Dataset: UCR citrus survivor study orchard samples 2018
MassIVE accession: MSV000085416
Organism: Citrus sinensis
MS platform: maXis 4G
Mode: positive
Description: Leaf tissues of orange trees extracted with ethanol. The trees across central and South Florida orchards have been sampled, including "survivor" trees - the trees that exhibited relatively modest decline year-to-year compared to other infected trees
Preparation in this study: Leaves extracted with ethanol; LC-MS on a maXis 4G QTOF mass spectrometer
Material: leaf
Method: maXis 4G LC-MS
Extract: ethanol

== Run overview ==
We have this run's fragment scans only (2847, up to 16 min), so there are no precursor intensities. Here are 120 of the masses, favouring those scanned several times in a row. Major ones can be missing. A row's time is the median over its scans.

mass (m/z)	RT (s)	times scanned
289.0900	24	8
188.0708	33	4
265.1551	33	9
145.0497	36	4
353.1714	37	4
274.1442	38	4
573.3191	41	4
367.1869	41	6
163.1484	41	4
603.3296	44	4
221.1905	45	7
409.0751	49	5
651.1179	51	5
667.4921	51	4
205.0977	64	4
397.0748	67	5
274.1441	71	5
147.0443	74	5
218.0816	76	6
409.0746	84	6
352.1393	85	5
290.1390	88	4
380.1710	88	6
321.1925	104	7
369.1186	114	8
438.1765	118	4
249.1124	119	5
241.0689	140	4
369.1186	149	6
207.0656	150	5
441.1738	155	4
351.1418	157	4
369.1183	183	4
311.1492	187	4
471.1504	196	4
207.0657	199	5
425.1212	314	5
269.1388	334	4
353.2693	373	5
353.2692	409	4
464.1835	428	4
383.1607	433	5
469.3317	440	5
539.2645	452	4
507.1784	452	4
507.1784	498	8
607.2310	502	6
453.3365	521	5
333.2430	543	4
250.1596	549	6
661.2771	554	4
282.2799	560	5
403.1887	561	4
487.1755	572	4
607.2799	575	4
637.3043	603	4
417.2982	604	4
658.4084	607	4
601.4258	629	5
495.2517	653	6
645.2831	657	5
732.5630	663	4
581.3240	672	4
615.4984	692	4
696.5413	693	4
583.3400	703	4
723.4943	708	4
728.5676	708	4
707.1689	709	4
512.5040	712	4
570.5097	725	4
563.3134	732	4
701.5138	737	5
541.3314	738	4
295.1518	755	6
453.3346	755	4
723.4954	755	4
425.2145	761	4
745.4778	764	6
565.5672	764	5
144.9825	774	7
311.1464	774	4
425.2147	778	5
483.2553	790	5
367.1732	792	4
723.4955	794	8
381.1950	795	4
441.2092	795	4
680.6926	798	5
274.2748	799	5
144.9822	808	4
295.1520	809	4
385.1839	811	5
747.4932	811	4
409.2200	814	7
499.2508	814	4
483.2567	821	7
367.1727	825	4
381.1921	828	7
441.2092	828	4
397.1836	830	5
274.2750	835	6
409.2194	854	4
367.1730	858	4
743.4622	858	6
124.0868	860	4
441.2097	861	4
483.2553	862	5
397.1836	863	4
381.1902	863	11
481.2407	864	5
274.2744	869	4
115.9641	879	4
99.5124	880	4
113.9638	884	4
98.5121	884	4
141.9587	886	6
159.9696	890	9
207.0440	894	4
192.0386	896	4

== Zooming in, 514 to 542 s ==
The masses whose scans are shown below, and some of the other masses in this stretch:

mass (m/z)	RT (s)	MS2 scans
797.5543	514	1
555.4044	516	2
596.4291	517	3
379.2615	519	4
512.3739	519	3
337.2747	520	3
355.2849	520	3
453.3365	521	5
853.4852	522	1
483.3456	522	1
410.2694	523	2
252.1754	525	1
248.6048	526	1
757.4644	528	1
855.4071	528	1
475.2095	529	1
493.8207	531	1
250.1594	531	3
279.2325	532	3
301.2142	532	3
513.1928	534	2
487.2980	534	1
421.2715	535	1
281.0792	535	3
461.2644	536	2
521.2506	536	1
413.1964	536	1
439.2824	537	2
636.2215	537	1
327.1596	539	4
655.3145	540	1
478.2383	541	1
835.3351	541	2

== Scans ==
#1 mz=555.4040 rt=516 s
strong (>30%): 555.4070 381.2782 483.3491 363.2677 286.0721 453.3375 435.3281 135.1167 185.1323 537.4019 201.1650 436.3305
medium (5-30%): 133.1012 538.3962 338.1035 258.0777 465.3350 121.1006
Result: The ion is C35H55O5+.

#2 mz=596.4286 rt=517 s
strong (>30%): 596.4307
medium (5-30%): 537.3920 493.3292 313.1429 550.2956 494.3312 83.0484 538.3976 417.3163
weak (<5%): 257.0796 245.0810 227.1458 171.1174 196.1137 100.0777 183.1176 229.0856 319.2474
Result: Fragments with one fitting formula: 171.1174 C13H15+.

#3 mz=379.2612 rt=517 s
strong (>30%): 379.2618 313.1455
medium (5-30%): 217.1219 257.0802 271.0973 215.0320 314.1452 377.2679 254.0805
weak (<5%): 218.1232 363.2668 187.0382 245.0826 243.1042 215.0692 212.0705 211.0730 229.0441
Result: The ion is C24H36NaO2+. Another ion of the same compound would help confirm this.

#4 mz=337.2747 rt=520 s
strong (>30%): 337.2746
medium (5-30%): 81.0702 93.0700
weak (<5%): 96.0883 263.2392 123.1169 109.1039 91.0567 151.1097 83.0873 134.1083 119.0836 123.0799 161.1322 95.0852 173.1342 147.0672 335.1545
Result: The ion is C21H37O3+.

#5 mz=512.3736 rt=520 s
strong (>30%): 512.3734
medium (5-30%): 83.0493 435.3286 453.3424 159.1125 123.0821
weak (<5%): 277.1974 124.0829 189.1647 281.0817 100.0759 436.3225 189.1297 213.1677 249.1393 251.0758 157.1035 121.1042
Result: Tentative composition C32H50NO4+.

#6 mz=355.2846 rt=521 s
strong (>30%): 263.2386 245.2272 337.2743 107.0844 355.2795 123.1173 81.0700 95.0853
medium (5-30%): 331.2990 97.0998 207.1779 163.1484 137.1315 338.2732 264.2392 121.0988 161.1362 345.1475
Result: The ion is C21H39O4+.

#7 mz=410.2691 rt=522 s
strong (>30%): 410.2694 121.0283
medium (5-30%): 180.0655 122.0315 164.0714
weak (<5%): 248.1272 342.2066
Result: Tentative composition C26H36NO3+.
Assigned peaks: 121.0283 = C7H5O2+; 164.0714 = C9H10NO2+; 180.0655 = C9H10NO3+; 342.2066 = C21H28NO3+; 410.2694 = C26H36NO3+ (precursor)

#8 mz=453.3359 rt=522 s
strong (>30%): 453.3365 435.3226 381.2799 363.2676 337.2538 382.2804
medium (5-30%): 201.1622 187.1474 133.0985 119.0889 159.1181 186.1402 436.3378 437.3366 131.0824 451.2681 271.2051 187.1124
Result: The ion is C30H45O3+. This scan alone may not settle the call.

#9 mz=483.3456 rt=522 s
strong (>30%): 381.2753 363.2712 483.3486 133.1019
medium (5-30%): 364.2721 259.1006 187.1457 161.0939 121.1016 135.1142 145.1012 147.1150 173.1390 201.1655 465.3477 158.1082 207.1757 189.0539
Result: Tentative composition C29H48NaO4+.
Candidates for C29H48O4 [M+Na]+, with the chance of each: Lexacalcitol, C=C1C(=CC=C2CCCC3(C)C2CCC3C(C)OCCCC(O)(CC)CC)CC(O)CC1O 25%; none of these 75%
Assigned peaks: 121.1016 = C9H13+; 133.1019 = C10H13+; 145.1012 = C11H13+; 158.1082 = C12H14+•; 161.0939 = C9H14NaO+; 189.0539 = C11H9O3+; 381.2753 = C24H38NaO2+; 483.3486 = C29H48NaO4+ (precursor)

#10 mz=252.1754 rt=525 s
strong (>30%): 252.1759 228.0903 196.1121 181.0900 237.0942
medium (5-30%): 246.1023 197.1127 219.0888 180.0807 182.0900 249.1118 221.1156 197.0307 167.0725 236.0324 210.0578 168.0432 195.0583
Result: Tentative composition C18H22N+. This scan alone may not settle the call.

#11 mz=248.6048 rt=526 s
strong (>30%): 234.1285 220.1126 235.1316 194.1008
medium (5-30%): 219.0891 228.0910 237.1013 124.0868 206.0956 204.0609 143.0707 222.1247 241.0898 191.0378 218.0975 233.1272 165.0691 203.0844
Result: Unknown.

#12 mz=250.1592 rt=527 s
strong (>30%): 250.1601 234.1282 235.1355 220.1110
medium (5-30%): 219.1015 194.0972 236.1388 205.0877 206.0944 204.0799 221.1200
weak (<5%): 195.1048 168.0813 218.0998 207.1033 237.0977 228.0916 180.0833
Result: Likely formula C18H19N ([M+H]+, ion C18H20N+). This scan alone may not settle the call.
Assigned peaks: 168.0813 = C12H10N+; 194.0972 = C14H12N+; 234.1282 = C17H16N+; 235.1355 = C17H17N+•; 250.1601 = C18H20N+ (precursor)

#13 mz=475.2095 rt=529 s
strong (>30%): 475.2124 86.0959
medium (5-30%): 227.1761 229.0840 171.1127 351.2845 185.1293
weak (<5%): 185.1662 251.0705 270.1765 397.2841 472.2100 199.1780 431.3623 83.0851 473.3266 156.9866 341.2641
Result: Fragments with one fitting formula: 171.1127 C8H15N2O2+, 83.0851 C6H11+.

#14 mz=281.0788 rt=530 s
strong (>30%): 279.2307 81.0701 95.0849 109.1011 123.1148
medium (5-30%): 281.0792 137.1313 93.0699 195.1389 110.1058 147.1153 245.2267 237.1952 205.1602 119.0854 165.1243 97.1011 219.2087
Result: Tentative composition C15H14NaO4+.

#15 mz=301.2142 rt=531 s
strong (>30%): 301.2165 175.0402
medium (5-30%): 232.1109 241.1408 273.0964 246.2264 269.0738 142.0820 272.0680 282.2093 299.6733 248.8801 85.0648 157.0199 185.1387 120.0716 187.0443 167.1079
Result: Fragments with one fitting formula: 85.0648 C5H9O+.

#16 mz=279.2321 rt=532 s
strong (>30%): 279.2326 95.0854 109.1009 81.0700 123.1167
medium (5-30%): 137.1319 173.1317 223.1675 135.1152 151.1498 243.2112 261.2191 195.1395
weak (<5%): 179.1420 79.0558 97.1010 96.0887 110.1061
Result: Likely the lipid FA 18:3 (C18H30O2, [M+H]+).
Assigned peaks: 81.0700 = C6H9+; 95.0854 = C7H11+; 97.1010 = C7H13+; 109.1009 = C8H13+; 123.1167 = C9H15+; 137.1319 = C10H17+; 243.2112 = C18H27+; 279.2326 = C18H31O2+ (precursor)

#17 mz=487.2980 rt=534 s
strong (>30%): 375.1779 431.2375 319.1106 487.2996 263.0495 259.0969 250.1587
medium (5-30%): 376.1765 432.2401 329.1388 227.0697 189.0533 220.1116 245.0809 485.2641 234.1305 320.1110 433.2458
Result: Likely formula C29H43O4P ([M+H]+, ion C29H44O4P+).

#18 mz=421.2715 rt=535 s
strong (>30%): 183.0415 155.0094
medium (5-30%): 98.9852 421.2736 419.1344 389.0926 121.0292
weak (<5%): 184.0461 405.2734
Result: Tentative composition C21H42O6P+. This scan alone may not settle the call.
Candidates for C21H41O6P [M+H]+, with the chance of each: CPA(18:0/0:0), CCCCCCCCCCCCCCCCCC(=O)OCC1COP(=O)(O)O1 13%; CCCCCCCCCCCCCCCC(=O)OC=CCOP(=O)(O)OCC 8%; CCCCCCCC=CCCCCCCCCC1OCC(COP(=O)(O)O)O1 6%; none of these 73%
Assigned peaks: 98.9852 = H4O4P+; 121.0292 = C7H5O2+; 183.0415 = C5H12O5P+; 421.2736 = C21H42O6P+ (precursor)

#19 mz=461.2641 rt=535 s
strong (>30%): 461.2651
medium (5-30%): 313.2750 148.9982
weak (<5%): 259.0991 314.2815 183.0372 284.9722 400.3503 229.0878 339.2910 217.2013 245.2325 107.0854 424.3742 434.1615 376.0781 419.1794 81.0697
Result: Tentative composition C21H43NaO7P+. This scan alone may not settle the call.

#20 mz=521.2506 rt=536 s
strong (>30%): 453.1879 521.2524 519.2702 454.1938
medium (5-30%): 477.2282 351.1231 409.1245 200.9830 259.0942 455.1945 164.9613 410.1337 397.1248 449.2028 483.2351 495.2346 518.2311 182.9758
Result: Tentative composition C29H38NaO7+. This scan alone may not settle the call.

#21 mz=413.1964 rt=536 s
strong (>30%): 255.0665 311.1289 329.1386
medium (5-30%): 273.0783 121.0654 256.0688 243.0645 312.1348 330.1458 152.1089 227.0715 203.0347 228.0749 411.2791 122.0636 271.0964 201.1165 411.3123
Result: The ion is C24H29O6+.

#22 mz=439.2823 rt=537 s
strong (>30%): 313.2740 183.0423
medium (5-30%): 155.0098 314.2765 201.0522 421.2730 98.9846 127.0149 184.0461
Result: [M+H]+ of C21H43O7P; a weak lead is CCCCCCCCCCCCCCCC(=O)OCC(O)COP(=O)(O)OCC or something close to it. Likely class: Glycerophospholipids.
Assigned peaks: 98.9846 = H4O4P+; 127.0149 = C2H8O4P+; 155.0098 = C3H8O5P+; 183.0423 = C5H12O5P+; 201.0522 = C5H14O6P+; 313.2740 = C19H37O3+; 421.2730 = C21H42O6P+

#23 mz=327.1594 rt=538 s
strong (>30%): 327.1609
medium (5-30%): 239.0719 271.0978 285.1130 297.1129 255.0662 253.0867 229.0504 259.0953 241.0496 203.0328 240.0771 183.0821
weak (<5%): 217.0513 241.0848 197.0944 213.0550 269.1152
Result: Likely formula C20H22O4 ([M+H]+, ion C20H23O4+).

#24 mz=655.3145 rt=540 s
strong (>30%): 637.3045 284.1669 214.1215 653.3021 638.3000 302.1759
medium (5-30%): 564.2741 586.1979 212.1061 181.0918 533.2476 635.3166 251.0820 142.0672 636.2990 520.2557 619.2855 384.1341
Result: Tentative composition C37H43N4O7+. This scan alone may not settle the call.

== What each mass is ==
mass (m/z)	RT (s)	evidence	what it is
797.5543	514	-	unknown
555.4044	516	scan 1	probably C35H55O5+
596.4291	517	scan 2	unknown
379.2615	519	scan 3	probably C24H36NaO2+
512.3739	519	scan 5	tentatively C32H50NO4+
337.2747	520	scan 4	probably C21H37O3+
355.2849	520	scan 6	probably C21H39O4+
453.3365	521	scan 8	probably C30H45O3+
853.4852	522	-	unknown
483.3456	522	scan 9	tentatively C29H48NaO4+
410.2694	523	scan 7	tentatively C26H36NO3+
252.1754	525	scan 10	tentatively C18H22N+
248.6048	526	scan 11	unknown
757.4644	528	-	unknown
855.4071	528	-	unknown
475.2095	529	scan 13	unknown
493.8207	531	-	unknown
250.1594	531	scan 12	probably C18H19N [M+H]+
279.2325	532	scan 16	likely FA 18:3, C18H30O2 [M+H]+
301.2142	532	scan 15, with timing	probably [M+Na]+ of the molecule that gives 279.2325 (likely FA 18:3)
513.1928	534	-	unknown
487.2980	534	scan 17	probably C29H43O4P [M+H]+
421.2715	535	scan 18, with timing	probably [M+H-H2O]+ of the molecule that gives 439.2824 (tentatively CCCCCCCCCCCCCCCC(=O)OCC(O)COP(=O)(O)OCC or an isomer)
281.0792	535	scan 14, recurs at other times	tentatively C15H14NaO4+ (perhaps background, or a peak's tail)
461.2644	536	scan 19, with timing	probably [M+Na]+ of the molecule that gives 439.2824 (tentatively CCCCCCCCCCCCCCCC(=O)OCC(O)COP(=O)(O)OCC or an isomer)
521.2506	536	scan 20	tentatively C29H38NaO7+
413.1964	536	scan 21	probably C24H29O6+
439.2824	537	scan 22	tentatively CCCCCCCCCCCCCCCC(=O)OCC(O)COP(=O)(O)OCC or an isomer, C21H43O7P [M+H]+
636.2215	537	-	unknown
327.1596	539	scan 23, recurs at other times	probably C20H22O4 [M+H]+ (perhaps background, or a peak's tail)
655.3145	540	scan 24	tentatively C37H43N4O7+
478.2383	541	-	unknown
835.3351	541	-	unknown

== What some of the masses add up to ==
- At 532 s, 2 masses probably come from one molecule, likely FA 18:3 (C18H30O2): 279.2325 [M+H]+ and 301.2142 [M+Na]+.
- At 537 s, 3 masses probably come from one molecule, tentatively CCCCCCCCCCCCCCCC(=O)OCC(O)COP(=O)(O)OCC or an isomer (C21H43O7P): 439.2824 [M+H]+, 461.2644 [M+Na]+ and 421.2715 [M+H-H2O]+.